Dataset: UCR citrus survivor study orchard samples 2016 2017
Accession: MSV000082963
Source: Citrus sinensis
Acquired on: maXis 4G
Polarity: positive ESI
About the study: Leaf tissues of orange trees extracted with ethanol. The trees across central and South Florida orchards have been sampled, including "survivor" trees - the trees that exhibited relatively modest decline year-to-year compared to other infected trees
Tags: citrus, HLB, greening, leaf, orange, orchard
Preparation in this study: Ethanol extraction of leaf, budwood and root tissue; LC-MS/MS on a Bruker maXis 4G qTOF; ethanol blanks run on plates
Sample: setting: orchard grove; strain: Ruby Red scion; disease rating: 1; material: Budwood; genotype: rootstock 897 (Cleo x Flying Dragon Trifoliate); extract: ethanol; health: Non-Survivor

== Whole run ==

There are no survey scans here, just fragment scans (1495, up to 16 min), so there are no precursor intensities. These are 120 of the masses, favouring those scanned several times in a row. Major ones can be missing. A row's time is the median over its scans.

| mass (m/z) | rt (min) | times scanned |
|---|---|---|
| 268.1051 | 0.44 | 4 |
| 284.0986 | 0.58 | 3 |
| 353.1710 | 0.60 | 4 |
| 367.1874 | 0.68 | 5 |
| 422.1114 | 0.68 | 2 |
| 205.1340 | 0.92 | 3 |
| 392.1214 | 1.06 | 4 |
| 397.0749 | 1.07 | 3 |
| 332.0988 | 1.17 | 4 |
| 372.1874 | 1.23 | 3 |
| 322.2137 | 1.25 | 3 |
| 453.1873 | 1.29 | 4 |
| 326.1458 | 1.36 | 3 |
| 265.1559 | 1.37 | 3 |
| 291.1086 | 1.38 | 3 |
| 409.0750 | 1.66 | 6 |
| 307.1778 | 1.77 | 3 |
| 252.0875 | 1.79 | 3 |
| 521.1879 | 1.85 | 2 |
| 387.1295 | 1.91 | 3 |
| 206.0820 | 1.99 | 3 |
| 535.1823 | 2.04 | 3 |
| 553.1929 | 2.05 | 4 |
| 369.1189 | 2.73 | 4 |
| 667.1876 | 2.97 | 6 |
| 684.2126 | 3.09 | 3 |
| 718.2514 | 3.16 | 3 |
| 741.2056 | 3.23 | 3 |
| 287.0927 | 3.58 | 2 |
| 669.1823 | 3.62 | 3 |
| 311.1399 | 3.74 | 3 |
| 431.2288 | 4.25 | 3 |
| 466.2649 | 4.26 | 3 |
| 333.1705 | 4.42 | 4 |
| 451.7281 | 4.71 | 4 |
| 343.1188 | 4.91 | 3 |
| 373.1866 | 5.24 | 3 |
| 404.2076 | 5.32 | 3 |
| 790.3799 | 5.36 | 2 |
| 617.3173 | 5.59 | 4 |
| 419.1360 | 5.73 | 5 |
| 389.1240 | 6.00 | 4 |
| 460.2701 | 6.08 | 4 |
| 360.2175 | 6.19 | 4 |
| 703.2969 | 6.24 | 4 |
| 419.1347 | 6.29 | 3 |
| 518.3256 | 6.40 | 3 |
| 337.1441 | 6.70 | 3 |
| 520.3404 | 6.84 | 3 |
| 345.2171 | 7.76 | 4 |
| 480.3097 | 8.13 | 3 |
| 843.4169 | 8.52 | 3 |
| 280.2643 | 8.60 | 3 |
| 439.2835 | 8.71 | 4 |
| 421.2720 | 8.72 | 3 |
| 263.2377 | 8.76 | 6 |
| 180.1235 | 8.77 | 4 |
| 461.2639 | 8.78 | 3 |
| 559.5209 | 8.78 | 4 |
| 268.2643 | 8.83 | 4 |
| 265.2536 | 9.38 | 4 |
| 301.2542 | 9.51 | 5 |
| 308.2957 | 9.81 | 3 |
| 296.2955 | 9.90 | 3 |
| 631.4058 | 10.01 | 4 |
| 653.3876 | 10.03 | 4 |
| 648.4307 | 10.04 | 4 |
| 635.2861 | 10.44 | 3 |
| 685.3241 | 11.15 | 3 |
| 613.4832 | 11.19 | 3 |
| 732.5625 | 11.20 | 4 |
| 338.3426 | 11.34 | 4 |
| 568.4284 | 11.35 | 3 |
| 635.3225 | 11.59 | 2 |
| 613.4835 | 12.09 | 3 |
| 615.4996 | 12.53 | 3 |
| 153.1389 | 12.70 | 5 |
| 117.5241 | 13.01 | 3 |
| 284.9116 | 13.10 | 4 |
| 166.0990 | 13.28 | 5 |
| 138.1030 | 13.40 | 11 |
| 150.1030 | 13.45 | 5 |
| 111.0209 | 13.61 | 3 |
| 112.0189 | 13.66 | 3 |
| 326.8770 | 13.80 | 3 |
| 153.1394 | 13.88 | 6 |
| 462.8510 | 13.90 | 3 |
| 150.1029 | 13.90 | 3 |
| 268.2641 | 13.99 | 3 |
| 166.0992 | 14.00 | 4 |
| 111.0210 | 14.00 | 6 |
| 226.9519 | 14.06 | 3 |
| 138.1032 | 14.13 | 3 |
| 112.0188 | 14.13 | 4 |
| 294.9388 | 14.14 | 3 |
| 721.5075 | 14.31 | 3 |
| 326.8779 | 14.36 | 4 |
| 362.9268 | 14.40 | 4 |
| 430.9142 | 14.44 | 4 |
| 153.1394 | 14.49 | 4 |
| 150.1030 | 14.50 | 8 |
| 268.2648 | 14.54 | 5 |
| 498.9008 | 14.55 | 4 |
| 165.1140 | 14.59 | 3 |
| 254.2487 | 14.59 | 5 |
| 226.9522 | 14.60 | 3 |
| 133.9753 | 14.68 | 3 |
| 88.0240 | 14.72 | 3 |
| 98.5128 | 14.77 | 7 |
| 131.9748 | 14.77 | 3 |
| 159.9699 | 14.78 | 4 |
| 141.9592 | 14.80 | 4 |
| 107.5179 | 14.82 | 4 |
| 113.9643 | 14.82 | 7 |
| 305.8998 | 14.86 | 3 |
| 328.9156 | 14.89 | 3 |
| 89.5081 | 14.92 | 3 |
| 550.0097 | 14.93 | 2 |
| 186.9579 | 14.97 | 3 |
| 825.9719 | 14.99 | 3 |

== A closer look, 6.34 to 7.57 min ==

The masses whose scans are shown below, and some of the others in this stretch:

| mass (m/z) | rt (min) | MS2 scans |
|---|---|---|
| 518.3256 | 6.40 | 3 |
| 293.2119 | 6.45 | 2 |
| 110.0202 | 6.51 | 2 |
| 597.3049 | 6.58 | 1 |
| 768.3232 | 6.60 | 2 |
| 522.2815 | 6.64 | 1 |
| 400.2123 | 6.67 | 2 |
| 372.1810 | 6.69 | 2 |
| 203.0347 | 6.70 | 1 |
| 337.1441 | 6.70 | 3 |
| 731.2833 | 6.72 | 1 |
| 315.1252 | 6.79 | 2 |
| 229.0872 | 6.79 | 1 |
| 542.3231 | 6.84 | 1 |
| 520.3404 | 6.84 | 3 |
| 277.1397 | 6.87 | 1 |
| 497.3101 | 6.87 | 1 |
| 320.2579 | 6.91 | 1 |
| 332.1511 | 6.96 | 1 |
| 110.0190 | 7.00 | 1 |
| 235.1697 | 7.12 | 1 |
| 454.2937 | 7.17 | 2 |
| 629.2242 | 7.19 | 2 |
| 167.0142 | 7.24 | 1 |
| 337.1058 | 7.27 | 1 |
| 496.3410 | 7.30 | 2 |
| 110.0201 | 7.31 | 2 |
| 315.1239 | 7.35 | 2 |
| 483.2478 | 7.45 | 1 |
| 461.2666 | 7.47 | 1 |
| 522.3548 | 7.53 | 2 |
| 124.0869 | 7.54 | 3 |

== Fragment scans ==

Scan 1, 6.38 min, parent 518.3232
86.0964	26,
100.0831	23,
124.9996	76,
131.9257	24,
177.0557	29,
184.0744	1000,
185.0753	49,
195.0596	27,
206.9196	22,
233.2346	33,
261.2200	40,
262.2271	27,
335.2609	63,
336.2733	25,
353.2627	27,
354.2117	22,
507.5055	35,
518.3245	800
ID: Ion formula probably C24H50NNaO7P+. A better scan would help confirm this. Estimated probability 0.83.
Peak formulas, by exact mass:
m/z 261.2200 C16H30NaO+
m/z 335.2609 C21H35O3+
m/z 518.3245 C24H50NNaO7P+ (precursor)

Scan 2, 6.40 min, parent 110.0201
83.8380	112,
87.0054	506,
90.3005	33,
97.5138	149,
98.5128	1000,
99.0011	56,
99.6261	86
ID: Likely inorganic or metal-containing ion. A better scan would help confirm this. Estimated probability 0.90.

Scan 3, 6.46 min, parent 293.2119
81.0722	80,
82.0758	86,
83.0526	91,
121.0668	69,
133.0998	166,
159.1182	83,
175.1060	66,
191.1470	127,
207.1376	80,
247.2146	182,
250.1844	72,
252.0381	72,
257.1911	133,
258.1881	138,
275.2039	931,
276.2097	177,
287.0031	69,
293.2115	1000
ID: C18H29O3+; most likely C18H28O3 as [M+H]+. No structure assigned.

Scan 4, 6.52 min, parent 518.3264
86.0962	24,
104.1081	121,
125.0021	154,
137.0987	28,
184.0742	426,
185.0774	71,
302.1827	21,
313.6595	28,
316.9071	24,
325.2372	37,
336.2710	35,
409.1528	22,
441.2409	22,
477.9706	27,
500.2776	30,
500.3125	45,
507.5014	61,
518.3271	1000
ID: Lipid: LPC 18:3 (C26H48NO7P, [M+H]+).
Peak formulas, by exact mass:
m/z 86.0962 C5H12N+
m/z 104.1081 C5H14NO+
m/z 184.0742 C5H15NO4P+
m/z 336.2710 C24H34N+
m/z 441.2409 C23H38O6P+
m/z 518.3271 C26H49NO7P+ (precursor)

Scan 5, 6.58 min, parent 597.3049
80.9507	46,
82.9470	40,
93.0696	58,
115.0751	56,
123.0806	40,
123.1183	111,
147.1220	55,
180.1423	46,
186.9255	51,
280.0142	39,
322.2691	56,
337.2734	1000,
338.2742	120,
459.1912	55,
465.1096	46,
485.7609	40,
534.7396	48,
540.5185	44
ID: Ion formula probably C27H50O12P+.

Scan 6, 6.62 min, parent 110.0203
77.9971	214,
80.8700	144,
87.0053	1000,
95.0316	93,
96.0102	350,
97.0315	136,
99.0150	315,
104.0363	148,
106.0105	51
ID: Likely inorganic or metal-containing ion. A better scan would help confirm this. Estimated probability 0.90.

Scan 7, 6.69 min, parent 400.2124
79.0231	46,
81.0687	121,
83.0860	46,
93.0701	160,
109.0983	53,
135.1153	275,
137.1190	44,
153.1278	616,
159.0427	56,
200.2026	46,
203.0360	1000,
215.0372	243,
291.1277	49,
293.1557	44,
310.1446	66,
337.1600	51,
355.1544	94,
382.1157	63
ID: Ion formula probably C23H30NO5+. A better scan would help confirm this.

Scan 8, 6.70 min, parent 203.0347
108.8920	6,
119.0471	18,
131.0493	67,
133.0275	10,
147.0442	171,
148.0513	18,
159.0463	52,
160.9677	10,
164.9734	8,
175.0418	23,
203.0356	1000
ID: Ion formula C11H7O4+; adduct and structure open. Estimated probability 0.97. Class: Coumarins and derivatives. A better scan would help confirm this.
Peak formulas, by exact mass:
m/z 131.0493 C9H7O+
m/z 147.0442 C9H7O2+
m/z 203.0356 C11H7O4+ (precursor)

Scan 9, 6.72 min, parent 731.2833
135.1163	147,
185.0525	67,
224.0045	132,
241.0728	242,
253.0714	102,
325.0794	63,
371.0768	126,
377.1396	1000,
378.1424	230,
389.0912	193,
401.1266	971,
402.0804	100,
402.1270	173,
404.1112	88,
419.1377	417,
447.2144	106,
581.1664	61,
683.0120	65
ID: Ion formula probably C42H44NaO10+. A better scan would help confirm this. Estimated probability 0.84.
Peak formulas, by exact mass:
m/z 253.0714 C12H13O6+
m/z 377.1396 C23H21O5+
m/z 401.1266 C21H21O8+
m/z 447.2144 C35H27+

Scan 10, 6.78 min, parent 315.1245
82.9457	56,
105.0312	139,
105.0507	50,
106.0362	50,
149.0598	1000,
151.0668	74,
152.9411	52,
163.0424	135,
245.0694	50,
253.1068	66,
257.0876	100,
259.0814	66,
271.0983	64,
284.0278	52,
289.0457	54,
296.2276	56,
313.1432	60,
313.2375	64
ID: Ion formula probably C18H19O5+. A better scan would help confirm this. Estimated probability 0.76.
Peak formulas, by exact mass:
m/z 149.0598 C9H9O2+
m/z 271.0983 C16H15O4+

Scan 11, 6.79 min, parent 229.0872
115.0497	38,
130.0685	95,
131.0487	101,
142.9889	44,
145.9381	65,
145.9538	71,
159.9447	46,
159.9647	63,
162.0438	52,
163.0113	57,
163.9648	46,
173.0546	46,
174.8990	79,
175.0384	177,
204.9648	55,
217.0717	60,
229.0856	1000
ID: Ion formula C14H13O3+; adduct and structure open. A better scan would help confirm this.

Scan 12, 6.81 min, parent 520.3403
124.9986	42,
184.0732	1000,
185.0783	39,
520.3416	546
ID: C26H51NO7P+; most likely C26H50NO7P as [M+H]+. No structure assigned. A better scan would help confirm this. Estimated probability 0.91.
Peak formulas, by exact mass:
m/z 184.0732 C5H15NO4P+
m/z 520.3416 C26H51NO7P+ (precursor)

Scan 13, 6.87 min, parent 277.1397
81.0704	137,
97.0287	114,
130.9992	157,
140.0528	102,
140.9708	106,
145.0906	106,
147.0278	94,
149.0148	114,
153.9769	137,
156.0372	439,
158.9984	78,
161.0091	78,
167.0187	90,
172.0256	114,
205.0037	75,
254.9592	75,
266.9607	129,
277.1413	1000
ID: By mass alone: 97.0287 C5H5O2+, 81.0704 C6H9+.

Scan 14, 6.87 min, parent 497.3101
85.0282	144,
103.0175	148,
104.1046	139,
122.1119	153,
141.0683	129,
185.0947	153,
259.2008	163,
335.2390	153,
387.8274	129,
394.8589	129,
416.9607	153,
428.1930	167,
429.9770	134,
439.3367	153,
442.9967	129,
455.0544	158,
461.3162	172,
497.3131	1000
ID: Ion formula probably C27H45O8+. A better scan would help confirm this. Some main peaks are unassigned, so the spectrum may be mixed.

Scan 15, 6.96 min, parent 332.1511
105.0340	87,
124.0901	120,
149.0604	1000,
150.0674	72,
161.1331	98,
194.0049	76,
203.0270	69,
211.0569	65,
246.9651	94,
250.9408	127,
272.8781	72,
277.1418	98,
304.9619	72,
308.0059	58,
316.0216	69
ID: Ion formula probably C18H22NO5+. Estimated probability 0.56.
Ranked candidates for C18H18O5 [M+NH4]+:
Diethylene glycol dibenzoate, O=C(OCCOCCOC(=O)c1ccccc1)c1ccccc1: 0.13
something else: 0.87
Peak formulas, by exact mass:
m/z 105.0340 C7H5O+
m/z 149.0604 C9H9O2+
m/z 161.1331 C12H17+

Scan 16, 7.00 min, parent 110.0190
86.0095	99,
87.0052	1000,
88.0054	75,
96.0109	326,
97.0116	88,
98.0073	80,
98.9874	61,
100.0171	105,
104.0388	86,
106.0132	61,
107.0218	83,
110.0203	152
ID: Likely inorganic or metal-containing ion. A better scan would help confirm this. Estimated probability 0.79.

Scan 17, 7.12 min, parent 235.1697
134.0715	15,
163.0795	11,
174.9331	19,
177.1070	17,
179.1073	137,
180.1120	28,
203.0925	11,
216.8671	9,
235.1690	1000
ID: Likely 3,5-Ditert-butyl-4-hydroxybenzaldehyde, CC(C)(C)c1cc(C=O)cc(C(C)(C)C)c1O (C15H22O2, [M+H]+). A better scan would help confirm this. Estimated probability 0.85.
Ranked candidates for C15H22O2 [M+H]+:
3,5-Ditert-butyl-4-hydroxybenzaldehyde, CC(C)(C)c1cc(C=O)cc(C(C)(C)C)c1O: 0.85
3,5-Di-tert-butylsalicylaldehyde, CC(C)(C)c1cc(C=O)c(O)c(C(C)(C)C)c1: 0.04
something else: 0.11
Peak formulas, by exact mass:
m/z 179.1073 C11H15O2+ (piece *c1cc(C=O)cc(C(C)(C)C)c1O)
m/z 235.1690 C15H23O2+ (precursor)

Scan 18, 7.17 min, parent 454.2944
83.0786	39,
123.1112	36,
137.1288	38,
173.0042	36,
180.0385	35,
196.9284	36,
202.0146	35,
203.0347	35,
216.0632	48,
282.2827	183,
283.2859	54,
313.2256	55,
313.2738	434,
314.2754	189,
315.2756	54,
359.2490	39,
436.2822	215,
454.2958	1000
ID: lysophosphatidylethanolamine; LPE 16:0; C21H44NO7P; [M+H]+.

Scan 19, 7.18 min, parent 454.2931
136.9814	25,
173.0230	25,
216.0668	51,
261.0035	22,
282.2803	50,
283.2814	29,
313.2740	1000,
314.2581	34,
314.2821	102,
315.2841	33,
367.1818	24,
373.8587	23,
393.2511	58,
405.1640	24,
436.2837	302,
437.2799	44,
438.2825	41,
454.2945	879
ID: LPE 16:0, C21H44NO7P, [M+H]+; lysophosphatidylethanolamine by its class-specific fragments.
Peak formulas, by exact mass:
m/z 282.2803 C18H36NO+
m/z 313.2740 C19H37O3+
m/z 436.2837 C21H43NO6P+
m/z 454.2945 C21H45NO7P+ (precursor)

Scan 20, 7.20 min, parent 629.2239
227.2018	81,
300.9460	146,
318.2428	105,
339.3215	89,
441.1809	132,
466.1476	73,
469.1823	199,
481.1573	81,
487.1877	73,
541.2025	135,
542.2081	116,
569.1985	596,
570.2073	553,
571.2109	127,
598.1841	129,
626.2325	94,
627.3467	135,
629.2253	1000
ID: Ion formula probably C30H38NaO13+. A better scan would help confirm this.

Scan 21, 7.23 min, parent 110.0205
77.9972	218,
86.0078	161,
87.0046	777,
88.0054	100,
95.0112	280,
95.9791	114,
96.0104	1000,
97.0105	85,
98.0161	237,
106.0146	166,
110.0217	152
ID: Likely inorganic or metal-containing ion. A better scan would help confirm this. Estimated probability 0.90.

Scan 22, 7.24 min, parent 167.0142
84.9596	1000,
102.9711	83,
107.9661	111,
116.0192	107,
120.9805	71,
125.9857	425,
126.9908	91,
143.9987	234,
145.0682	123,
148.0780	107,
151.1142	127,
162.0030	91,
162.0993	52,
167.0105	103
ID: Likely inorganic or metal-containing ion. Estimated probability 0.80.

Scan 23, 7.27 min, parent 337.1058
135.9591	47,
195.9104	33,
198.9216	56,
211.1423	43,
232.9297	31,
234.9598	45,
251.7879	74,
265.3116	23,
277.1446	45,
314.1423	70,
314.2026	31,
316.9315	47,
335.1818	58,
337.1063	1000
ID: Ion formula probably C18H18NaO5+. Another ion of the same compound would help confirm this.

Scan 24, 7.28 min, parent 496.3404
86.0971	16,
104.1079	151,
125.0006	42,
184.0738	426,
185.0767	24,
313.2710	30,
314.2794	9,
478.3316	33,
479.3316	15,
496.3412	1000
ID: Fragments are those of a lysophosphatidylcholine. Mass fits LPC 16:0, C24H50NO7P, as [M+H]+.
Peak formulas, by exact mass:
m/z 104.1079 C5H14NO+
m/z 125.0006 C2H6O4P+
m/z 184.0738 C5H15NO4P+
m/z 478.3316 C24H49NO6P+
m/z 496.3412 C24H51NO7P+ (precursor)

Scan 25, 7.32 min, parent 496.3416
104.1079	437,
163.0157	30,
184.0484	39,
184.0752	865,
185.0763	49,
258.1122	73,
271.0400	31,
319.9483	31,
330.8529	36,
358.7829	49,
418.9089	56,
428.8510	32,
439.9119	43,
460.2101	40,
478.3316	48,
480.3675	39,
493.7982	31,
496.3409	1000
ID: Level 3: LPC 16:0 | C24H50NO7P | [M+H]+.
Peak formulas, by exact mass:
m/z 104.1079 C5H14NO+
m/z 184.0752 C5H15NO4P+
m/z 258.1122 C8H21NO6P+
m/z 478.3316 C24H49NO6P+
m/z 496.3409 C24H51NO7P+ (precursor)

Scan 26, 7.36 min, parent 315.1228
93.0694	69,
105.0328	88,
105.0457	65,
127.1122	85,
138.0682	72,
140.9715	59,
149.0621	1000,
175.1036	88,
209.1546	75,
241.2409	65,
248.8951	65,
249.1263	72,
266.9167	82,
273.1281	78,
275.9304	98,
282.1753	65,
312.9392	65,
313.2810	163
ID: Ion formula probably C18H19O5+. A better scan would help confirm this. Some main peaks are unassigned, so the spectrum may be mixed.

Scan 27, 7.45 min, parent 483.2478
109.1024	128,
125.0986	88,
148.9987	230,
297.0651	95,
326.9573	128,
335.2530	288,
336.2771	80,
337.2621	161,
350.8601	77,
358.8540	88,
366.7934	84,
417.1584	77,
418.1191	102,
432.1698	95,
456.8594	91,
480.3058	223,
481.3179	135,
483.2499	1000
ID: Ion formula probably C23H41NaO7P+. Another ion of the same compound would help confirm this.

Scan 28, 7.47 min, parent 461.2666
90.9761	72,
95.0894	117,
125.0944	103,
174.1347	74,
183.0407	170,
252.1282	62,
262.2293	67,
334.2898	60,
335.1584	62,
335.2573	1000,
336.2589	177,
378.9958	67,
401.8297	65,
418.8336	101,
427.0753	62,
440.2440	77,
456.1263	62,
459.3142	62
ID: Ion formula probably C23H42O7P+. A better scan would help confirm this.

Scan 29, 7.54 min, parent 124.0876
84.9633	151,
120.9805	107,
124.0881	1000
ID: Ion formula probably C6H10N3+. A better scan would help confirm this.

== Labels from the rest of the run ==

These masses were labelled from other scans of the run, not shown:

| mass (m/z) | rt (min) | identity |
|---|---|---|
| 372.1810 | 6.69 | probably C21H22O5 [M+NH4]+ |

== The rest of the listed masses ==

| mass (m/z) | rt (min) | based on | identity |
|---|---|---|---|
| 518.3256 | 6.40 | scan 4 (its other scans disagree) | LPC 18:3, C26H48NO7P [M+H]+ |
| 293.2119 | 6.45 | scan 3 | probably C18H28O3 [M+H]+ |
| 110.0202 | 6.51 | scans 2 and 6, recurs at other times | probably an inorganic or metal-containing ion (perhaps background, or a peak's tail) |
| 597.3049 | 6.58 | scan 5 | tentatively C27H50O12P+ |
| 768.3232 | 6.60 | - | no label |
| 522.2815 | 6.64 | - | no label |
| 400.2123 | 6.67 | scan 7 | tentatively C23H30NO5+ |
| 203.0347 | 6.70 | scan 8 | probably C11H7O4+ |
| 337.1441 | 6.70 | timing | probably [M+H-H2O]+ of the molecule that gives 372.1810 (C21H22O5) |
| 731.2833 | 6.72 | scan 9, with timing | probably [2M+Na]+ of the molecule that gives 372.1810 (C21H22O5) |
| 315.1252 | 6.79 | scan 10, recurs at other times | tentatively C18H19O5+ (perhaps background, or a peak's tail) |
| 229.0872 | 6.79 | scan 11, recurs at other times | probably C14H13O3+ (perhaps background, or a peak's tail) |
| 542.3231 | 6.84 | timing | probably [M+Na]+ of the molecule that gives 520.3404 (C26H50NO7P) |
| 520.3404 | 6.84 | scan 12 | probably C26H50NO7P [M+H]+ |
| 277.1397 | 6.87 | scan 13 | no label |
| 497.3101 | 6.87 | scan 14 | tentatively C27H45O8+ (the spectrum may be mixed) |
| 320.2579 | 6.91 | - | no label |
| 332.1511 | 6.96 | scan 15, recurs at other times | tentatively C18H22NO5+ (perhaps background, or a peak's tail) |
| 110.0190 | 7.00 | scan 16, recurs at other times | probably an inorganic or metal-containing ion (perhaps background, or a peak's tail) |
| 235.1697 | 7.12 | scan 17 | likely 3,5-Ditert-butyl-4-hydroxybenzaldehyde, C15H22O2 [M+H]+, usually a lab contaminant |
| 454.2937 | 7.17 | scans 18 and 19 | LPE 16:0, C21H44NO7P [M+H]+ |
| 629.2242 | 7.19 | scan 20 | tentatively C30H38NaO13+ |
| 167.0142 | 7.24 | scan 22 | probably an inorganic or metal-containing ion |
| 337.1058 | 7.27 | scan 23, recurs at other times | tentatively C18H18NaO5+ (perhaps background, or a peak's tail) |
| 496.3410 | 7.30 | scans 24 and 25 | LPC 16:0, C24H50NO7P [M+H]+ |
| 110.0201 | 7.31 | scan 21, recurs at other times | probably an inorganic or metal-containing ion (perhaps background, or a peak's tail) |
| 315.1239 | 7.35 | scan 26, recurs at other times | tentatively C18H19O5+ (the spectrum may be mixed) (perhaps background, or a peak's tail) |
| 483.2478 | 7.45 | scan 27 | tentatively C23H41NaO7P+ |
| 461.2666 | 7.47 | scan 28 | tentatively C23H42O7P+ |
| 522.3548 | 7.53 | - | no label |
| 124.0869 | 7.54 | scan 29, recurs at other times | tentatively C6H10N3+ (perhaps background, or a peak's tail) |

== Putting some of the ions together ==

- At 6.69 min, 3 masses probably come from one molecule, C21H22O5: 372.1810 [M+NH4]+, 337.1441 [M+H-H2O]+ and 731.2833 [2M+Na]+.
- At 6.84 min, 2 masses probably come from one molecule, C26H50NO7P: 520.3404 [M+H]+ and 542.3231 [M+Na]+.